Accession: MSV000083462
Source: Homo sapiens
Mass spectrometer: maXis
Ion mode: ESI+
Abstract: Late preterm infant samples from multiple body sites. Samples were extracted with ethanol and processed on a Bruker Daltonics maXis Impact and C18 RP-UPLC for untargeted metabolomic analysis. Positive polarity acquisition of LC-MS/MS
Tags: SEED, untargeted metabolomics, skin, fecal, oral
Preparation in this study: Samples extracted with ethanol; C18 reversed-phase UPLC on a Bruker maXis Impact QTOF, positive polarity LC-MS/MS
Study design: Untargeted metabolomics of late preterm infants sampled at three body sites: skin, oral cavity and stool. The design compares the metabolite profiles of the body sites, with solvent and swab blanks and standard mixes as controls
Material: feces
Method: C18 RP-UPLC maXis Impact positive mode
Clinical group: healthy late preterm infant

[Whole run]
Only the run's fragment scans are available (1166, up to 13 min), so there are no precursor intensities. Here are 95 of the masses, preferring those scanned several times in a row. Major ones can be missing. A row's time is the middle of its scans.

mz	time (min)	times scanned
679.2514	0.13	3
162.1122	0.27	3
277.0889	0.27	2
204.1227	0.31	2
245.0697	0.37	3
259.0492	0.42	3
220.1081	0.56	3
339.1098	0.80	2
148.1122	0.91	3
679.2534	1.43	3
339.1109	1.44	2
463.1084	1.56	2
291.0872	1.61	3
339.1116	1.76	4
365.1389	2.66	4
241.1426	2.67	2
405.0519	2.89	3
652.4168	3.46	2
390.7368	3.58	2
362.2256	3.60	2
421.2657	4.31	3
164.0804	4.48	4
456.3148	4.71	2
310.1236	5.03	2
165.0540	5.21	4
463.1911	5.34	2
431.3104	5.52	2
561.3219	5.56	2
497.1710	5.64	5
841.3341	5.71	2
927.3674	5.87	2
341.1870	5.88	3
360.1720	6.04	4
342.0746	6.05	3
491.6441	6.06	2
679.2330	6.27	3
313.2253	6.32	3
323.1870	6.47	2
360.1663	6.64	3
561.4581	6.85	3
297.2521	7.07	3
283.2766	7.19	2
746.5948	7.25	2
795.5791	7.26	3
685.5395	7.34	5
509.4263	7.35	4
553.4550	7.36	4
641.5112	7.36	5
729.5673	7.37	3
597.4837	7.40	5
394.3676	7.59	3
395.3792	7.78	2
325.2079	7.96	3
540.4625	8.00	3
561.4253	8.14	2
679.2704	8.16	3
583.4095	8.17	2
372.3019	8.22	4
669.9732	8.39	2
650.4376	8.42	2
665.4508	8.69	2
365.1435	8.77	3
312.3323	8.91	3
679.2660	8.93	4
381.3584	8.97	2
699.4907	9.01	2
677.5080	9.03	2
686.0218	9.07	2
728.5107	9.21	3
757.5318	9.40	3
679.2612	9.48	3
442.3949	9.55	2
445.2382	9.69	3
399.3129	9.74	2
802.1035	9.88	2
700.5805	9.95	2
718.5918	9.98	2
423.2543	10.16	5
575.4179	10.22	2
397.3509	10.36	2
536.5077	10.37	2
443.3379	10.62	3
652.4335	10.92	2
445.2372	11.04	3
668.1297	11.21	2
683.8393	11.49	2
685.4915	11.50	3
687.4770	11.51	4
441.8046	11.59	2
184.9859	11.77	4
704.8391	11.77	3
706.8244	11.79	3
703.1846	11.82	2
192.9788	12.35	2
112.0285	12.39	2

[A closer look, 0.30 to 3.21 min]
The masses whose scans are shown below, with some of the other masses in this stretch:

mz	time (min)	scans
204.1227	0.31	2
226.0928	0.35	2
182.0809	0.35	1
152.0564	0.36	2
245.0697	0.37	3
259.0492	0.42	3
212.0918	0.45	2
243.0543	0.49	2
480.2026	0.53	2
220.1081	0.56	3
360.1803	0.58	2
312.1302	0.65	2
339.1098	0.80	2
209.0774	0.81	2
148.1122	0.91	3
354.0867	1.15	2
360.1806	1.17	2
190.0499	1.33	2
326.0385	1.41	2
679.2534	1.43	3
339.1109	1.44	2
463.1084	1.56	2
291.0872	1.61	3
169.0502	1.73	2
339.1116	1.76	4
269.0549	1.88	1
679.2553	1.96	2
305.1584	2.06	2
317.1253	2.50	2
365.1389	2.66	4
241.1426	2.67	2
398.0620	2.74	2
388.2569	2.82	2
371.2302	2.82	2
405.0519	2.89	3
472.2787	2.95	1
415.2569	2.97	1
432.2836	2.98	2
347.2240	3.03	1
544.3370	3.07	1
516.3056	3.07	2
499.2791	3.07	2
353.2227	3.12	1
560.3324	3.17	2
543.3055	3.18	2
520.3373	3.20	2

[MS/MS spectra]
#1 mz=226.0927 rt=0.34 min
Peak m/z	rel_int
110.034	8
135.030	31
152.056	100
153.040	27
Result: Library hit: Acyclovir; C8H11N5O3; [M+H]+; Nc1nc2c(ncn2COCCO)c(=O)[nH]1. Stereochemistry is not determined.
Peak formulas, by exact mass: 110.034 C4H4N3O+; 135.030 C5H3N4O+ (C3H9NO2 lost); 152.056 C5H6N5O+ protonated guanine; 153.040 C5H5N4O2+ (C3H7NO lost)

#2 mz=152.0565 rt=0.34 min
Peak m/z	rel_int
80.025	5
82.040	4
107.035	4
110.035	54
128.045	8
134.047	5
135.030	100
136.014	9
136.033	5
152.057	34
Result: Neutral formula C5H5N5O ([M+H]+); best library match guanine, SMILES Nc1nc(=O)c2[nH]cnc2[nH]1.
Peak formulas, by exact mass: 110.035 C4H4N3O+ (CH2N2 lost); 134.047 C5H4N5+ (H2O lost); 135.030 C5H3N4O+ (NH3 lost); 152.057 precursor

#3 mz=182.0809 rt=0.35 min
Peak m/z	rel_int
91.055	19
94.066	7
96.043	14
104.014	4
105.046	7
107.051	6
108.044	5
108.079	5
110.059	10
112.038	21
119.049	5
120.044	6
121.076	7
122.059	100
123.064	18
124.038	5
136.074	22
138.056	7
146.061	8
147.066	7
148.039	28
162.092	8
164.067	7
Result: Ion formula C9H12NO3+; adduct and structure open.
Peak formulas, by exact mass: 91.055 C7H7+ (C2H5NO3 lost); 94.066 C6H8N+ (C3H4O3 lost); 96.043 C5H6NO+ (C4H6O2 lost); 107.051 C7H7O+ (C2H5NO2 lost); 108.044 C6H6NO+ (C3H6O2 lost); 110.059 C6H8NO+ (C3H4O2 lost); 119.049 C8H7O+ (CH5NO2 lost); 120.044 C7H6NO+ (C2H6O2 lost); 122.059 C7H8NO+ (C2H4O2 lost); 138.056 C7H8NO2+ (C2H4O lost); 146.061 C9H8NO+ (2 H2O lost); 148.039 C8H6NO2+

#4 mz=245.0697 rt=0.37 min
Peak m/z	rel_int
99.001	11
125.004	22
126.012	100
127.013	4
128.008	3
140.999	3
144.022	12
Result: Likely formula C8H12N4O3S ([M+H]+, ion C8H13N4O3S+).
Peak formulas, by exact mass: 99.001 C3H3N2S+; 126.012 C4H4N3S+; 144.022 C4H6N3OS+
Chance of each structure for C8H12N4O3S [M+H]+: 27% CON=C(C(=O)NCCO)c1csc(N)n1; 73% not listed

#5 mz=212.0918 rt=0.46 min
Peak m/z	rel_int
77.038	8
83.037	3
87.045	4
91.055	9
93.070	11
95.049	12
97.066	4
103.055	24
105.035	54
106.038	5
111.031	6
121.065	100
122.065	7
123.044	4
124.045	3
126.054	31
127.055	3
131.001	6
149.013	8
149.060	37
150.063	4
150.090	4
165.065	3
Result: Ion formula C10H14NO4+; adduct and structure open.
Peak formulas, by exact mass: 77.038 C6H5+; 91.055 C7H7+; 93.070 C7H9+; 95.049 C6H7O+; 103.055 C8H7+; 105.035 C7H5O+; 121.065 C8H9O+ (C2H5NO3 lost); 126.054 C6H8NO2+ (C4H6O2 lost); 149.060 C9H9O2+ (CH5NO2 lost)

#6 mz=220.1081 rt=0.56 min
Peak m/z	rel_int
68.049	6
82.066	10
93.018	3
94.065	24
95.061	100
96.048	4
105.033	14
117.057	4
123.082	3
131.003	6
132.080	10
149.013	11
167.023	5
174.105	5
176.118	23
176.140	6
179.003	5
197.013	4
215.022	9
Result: Likely formula C11H13N3O2 ([M+H]+, ion C11H14N3O2+).
Peak formulas, by exact mass: 68.049 C4H6N+; 82.066 C5H8N+; 94.065 C6H8N+; 95.061 C5H7N2+; 105.033 C7H5O+; 132.080 C9H10N+ (C2H4N2O2 lost); 174.105 C10H12N3+ (CH2O2 lost); 176.118 C10H14N3+ (CO2 lost)

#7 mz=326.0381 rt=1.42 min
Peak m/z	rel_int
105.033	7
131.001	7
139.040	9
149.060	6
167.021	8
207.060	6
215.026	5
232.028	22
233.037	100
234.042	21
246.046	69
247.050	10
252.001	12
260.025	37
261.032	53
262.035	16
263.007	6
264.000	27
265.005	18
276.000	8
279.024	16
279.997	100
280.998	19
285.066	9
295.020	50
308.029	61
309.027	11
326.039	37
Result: Likely Urothion, CSc1c(C(O)CO)sc2nc3nc(N)[nH]c(=O)c3nc12 (C11H11N5O3S2, [M+H]+).
Peak formulas, by exact mass: 105.033 C7H5O+; 131.001 C5H7S2+; 139.040 C7H7O3+; 207.060 C10H11N2OS+; 215.026 C6H7N4O3S+; 232.028 C9H6N5OS+ (C2H6O2S lost); 246.046 C10H8N5OS+ (CH4O2S lost); 252.001 C8H6N5OS2+ (C3H6O2 lost); 263.007 C10H7N4OS2+ (CH5NO2 lost); 264.000 C9H6N5OS2+ (C2H6O2 lost); 276.000 C10H6N5OS2+; 279.997 C9H6N5O2S2+ (C2H6O lost); 308.029 C11H10N5O2S2+ (H2O lost); 326.039 precursor
Chance of each structure for C11H11N5O3S2 [M+H]+: 78% Urothion, CSc1c(C(O)CO)sc2nc3nc(N)[nH]c(=O)c3nc12; 22% not listed

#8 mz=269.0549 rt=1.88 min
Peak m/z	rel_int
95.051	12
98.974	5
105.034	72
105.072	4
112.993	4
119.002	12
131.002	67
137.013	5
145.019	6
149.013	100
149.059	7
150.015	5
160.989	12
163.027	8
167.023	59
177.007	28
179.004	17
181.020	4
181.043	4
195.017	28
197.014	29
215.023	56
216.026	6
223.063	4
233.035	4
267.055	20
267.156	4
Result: Neutral losses: 3 H2O to 215.023. Small ions: 95.051 C6H7O+.

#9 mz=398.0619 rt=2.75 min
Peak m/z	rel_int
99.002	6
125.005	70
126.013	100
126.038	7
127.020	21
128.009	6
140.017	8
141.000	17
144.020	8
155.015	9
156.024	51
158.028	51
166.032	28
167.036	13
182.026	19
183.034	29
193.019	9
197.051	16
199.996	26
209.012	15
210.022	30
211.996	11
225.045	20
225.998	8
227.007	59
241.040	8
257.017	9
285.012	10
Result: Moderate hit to cefetamet, CON=C(C(=O)NC1C(=O)N2C(C(=O)O)=C(C)CSC12)c1csc(N)n1; C14H15N5O5S2 as [M+H]+. The formula is firmer than the structure.
Peak formulas, by exact mass: 99.002 C3H3N2S+; 125.005 C6H5OS+; 126.013 C4H4N3S+; 126.038 C6H8NS+; 141.000 C6H5O2S+; 156.024 C5H6N3OS+; 158.028 C6H8NO2S+; 166.032 C8H8NOS+; 199.996 C6H6N3OS2+; 210.022 C9H8NO3S+; 211.996 C7H6N3OS2+; 225.045 C8H9N4O2S+; 241.040 C8H9N4O3S+; 257.017 C8H9N4O2S2+; 285.012 C9H9N4O3S2+

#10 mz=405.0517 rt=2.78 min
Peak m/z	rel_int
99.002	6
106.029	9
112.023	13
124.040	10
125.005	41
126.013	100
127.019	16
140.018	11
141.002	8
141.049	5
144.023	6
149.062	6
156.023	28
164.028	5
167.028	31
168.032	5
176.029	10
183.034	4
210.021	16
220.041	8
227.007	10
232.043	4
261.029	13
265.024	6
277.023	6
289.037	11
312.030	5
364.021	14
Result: Ranked ion formulas (unconfirmed): C16H13N4O7S+ 0.12.

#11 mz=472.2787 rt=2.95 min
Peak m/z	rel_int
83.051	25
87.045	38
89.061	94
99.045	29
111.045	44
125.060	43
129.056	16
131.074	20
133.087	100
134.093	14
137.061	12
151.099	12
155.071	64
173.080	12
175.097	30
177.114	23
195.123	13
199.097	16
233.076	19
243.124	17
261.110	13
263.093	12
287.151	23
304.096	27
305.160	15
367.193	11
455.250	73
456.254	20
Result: Ion formula C20H42NO11+; adduct and structure open.
Peak formulas, by exact mass: 83.051 C5H7O+; 87.045 C4H7O2+; 89.061 C4H9O2+; 99.045 C5H7O2+; 111.045 C6H7O2+; 125.060 C7H9O2+; 129.056 C6H9O3+; 133.087 C6H13O3+; 137.061 C8H9O2+; 151.099 C6H15O4+; 155.071 C8H11O3+; 173.080 C8H13O4+; 175.097 C8H15O4+; 177.114 C8H17O4+; 195.123 C8H19O5+; 199.097 C10H15O4+; 243.124 C12H19O5+; 367.193 C16H31O9+; 455.250 C20H39O11+ (NH3 lost)

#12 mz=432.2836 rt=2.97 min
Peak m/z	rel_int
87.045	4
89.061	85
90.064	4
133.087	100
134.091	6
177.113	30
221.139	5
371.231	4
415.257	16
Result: Likely Nonaethylene glycol, OCCOCCOCCOCCOCCOCCOCCOCCOCCO (C18H38O10, [M+NH4]+). Class: Organooxygen compounds.
Peak formulas, by exact mass: 89.061 C4H9O2+; 133.087 C6H13O3+; 177.113 C8H17O4+; 221.139 C10H21O5+; 415.257 C18H39O10+ (NH3 lost)
Chance of each structure for C18H38O10 [M+NH4]+: 88% Nonaethylene glycol, OCCOCCOCCOCCOCCOCCOCCOCCOCCO; 12% not listed

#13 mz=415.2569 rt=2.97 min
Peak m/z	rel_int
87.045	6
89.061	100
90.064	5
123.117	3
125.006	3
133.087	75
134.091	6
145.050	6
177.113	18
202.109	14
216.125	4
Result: Comes out with scan 12, and together they fit one molecule, C18H38O10, as [M+NH4]+ there and [M+H]+ here. The ion is then C18H39O10+.
Peak formulas, by exact mass: 87.045 C4H7O2+; 89.061 C4H9O2+; 133.087 C6H13O3+; 145.050 C6H9O4+; 177.113 C8H17O4+

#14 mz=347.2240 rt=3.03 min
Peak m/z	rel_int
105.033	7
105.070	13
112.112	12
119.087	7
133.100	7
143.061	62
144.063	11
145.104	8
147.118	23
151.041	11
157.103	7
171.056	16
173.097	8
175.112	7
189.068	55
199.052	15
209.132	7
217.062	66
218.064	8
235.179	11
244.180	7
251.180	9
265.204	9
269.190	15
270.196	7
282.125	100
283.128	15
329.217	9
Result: Small ions: 112.112 C7H14N+.

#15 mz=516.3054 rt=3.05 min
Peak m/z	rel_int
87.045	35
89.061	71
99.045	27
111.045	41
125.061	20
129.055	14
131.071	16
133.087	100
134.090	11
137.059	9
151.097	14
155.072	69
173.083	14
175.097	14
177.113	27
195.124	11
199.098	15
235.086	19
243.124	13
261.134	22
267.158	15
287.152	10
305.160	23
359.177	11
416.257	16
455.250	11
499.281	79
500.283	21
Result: Likely formula C22H42O12 ([M+NH4]+, ion C22H46NO12+).
Peak formulas, by exact mass: 87.045 C4H7O2+; 89.061 C4H9O2+; 99.045 C5H7O2+; 111.045 C6H7O2+; 125.061 C7H9O2+; 129.055 C6H9O3+; 131.071 C6H11O3+; 133.087 C6H13O3+; 137.059 C8H9O2+; 151.097 C6H15O4+; 155.072 C8H11O3+; 173.083 C8H13O4+; 175.097 C8H15O4+; 177.113 C8H17O4+; 195.124 C8H19O5+; 199.098 C10H15O4+; 243.124 C12H19O5+; 261.134 C12H21O6+; 267.158 C15H23O4+; 455.250 C20H39O11+ (C2H7NO lost); 499.281 C22H43O12+ (NH3 lost)
Chance of each structure for C22H42O12 [M+NH4]+: 35% OCCOCCOCCOCCOC1COC2C(OCCOCCOCCOCCO)COC12; 16% O=C(CCCCC(=O)OCCOCCOCCOCCO)OCCOCCOCCOCCO; 49% not listed

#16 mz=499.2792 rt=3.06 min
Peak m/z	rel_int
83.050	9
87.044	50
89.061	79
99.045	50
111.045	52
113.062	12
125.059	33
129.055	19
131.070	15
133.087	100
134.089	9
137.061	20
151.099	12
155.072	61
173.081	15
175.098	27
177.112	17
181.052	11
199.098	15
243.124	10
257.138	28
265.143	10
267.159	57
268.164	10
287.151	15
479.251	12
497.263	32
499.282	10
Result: Appears at about the same time as scan 15, and together they fit one molecule, C22H42O12, as [M+NH4]+ there and [M+H]+ here. So this ion is probably C22H43O12+.
Peak formulas, by exact mass: 83.050 C5H7O+; 87.044 C4H7O2+; 89.061 C4H9O2+; 99.045 C5H7O2+; 111.045 C6H7O2+; 113.062 C6H9O2+; 125.059 C7H9O2+; 129.055 C6H9O3+; 131.070 C6H11O3+; 133.087 C6H13O3+; 137.061 C8H9O2+; 151.099 C6H15O4+; 155.072 C8H11O3+; 173.081 C8H13O4+; 175.098 C8H15O4+; 177.112 C8H17O4+; 181.052 C9H9O4+; 199.098 C10H15O4+; 243.124 C12H19O5+; 257.138 C13H21O5+; 265.143 C15H21O4+; 267.159 C15H23O4+; 499.282 precursor
Chance of each structure for C22H42O12 [M+H]+: 43% OCCOCCOCCOCCOC1COC2C(OCCOCCOCCOCCO)COC12; 11% O=C(CCCCC(=O)OCCOCCOCCOCCO)OCCOCCOCCOCCO; 46% not listed

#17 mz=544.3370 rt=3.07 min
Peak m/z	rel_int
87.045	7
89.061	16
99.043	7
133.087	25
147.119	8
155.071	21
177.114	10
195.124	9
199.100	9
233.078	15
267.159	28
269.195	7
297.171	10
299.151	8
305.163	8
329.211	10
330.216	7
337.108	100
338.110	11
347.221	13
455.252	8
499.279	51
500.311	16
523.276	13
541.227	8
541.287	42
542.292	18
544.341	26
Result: Best ion formula, uncertain: C24H50NO12+. Another ion of the same compound would help confirm this. Much of the strong signal is not assigned to this ion.

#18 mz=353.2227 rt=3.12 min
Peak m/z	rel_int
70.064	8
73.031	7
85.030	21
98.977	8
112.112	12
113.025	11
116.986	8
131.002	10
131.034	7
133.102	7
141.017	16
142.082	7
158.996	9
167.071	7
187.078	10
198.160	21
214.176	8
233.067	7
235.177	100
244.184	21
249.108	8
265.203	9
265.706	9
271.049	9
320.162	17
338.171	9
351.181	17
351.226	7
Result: Small ions: 113.025 C5H5O3+, 112.112 C7H14N+, 85.030 C4H5O2+, 73.031 C3H5O2+, 70.064 C4H8N+.

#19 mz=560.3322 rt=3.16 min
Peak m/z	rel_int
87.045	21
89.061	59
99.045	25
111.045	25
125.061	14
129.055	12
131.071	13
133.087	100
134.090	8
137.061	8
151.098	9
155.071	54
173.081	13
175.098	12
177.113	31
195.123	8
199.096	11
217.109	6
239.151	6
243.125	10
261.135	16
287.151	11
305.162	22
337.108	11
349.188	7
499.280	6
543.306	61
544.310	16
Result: Likely formula C24H46O13 ([M+NH4]+, ion C24H50NO13+).
Peak formulas, by exact mass: 87.045 C4H7O2+; 89.061 C4H9O2+; 99.045 C5H7O2+; 111.045 C6H7O2+; 125.061 C7H9O2+; 129.055 C6H9O3+; 131.071 C6H11O3+; 133.087 C6H13O3+; 137.061 C8H9O2+; 151.098 C6H15O4+; 155.071 C8H11O3+; 173.081 C8H13O4+; 175.098 C8H15O4+; 177.113 C8H17O4+; 195.123 C8H19O5+; 199.096 C10H15O4+; 217.109 C10H17O5+; 239.151 C10H23O6+; 243.125 C12H19O5+; 261.135 C12H21O6+; 287.151 C14H23O6+; 305.162 C14H25O7+; 499.280 C22H43O12+ (C2H7NO lost); 543.306 C24H47O13+ (NH3 lost)

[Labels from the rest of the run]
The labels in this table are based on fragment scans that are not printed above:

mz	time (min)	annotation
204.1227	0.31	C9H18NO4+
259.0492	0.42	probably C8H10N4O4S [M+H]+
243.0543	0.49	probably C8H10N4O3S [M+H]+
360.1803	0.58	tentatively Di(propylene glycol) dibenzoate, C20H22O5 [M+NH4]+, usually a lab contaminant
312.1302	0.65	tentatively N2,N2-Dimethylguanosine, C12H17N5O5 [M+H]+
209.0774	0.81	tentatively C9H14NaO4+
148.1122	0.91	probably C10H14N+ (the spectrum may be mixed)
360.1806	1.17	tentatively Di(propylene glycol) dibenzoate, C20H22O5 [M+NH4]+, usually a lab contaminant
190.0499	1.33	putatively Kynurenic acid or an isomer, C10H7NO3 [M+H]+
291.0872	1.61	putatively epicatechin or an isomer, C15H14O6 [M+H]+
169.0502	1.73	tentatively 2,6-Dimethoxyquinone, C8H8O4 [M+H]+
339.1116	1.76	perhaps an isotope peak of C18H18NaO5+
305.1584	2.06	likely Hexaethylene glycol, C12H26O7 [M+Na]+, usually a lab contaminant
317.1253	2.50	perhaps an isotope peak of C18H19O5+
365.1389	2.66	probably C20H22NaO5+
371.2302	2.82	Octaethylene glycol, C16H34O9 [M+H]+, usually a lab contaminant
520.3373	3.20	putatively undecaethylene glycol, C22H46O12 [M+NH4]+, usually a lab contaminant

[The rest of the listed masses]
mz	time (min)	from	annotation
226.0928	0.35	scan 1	putatively Acyclovir, C8H11N5O3 [M+H]+
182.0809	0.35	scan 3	C9H12NO3+
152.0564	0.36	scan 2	putatively guanine, C5H5N5O [M+H]+
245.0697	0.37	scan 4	probably C8H12N4O3S [M+H]+
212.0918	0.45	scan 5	C10H14NO4+
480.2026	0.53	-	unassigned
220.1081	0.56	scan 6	probably C11H13N3O2 [M+H]+
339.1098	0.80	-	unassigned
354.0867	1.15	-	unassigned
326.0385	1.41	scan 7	likely Urothion, C11H11N5O3S2 [M+H]+
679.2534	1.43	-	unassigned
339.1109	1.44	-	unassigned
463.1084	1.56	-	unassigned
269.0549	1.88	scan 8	unassigned
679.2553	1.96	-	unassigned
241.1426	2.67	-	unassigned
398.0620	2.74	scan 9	tentatively cefetamet or an isomer, C14H15N5O5S2 [M+H]+
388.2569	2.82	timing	probably [M+NH4]+ of the molecule that gives 371.2302 (Octaethylene glycol), usually a lab contaminant
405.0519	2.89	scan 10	unassigned
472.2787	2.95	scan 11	C20H42NO11+, in a PEG-type series, so probably a contaminant
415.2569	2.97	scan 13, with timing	probably [M+H]+ of the molecule that gives 432.2836 (likely Nonaethylene glycol), usually a lab contaminant
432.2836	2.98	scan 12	likely Nonaethylene glycol, C18H38O10 [M+NH4]+, usually a lab contaminant
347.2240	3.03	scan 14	unassigned
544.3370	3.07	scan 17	tentatively C24H50NO12+ (the spectrum may be mixed)
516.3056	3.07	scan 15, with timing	probably [M+NH4]+ of the molecule that gives 499.2791 (C22H42O12), in a PEG-type series, so probably a contaminant
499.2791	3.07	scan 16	probably C22H42O12 [M+H]+, in a PEG-type series, so probably a contaminant
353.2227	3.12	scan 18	unassigned
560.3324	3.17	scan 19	probably C24H46O13 [M+NH4]+, in a PEG-type series, so probably a contaminant
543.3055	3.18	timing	probably [M+H]+ of the molecule that gives 560.3324 (C24H46O13), in a PEG-type series, so probably a contaminant

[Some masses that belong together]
- At 2.82 min, 2 masses probably come from one molecule, Octaethylene glycol (C16H34O9), usually a lab contaminant: 371.2302 [M+H]+ and 388.2569 [M+NH4]+.
- At 2.98 min, 2 masses probably come from one molecule, likely Nonaethylene glycol (C18H38O10), usually a lab contaminant: 432.2836 [M+NH4]+ and 415.2569 [M+H]+.
- At 3.07 min, 2 masses probably come from one molecule, C22H42O12, in a PEG-type series, so probably a contaminant: 499.2791 [M+H]+ and 516.3056 [M+NH4]+.
- At 3.17 min, 2 masses probably come from one molecule, C24H46O13, in a PEG-type series, so probably a contaminant: 560.3324 [M+NH4]+ and 543.3055 [M+H]+.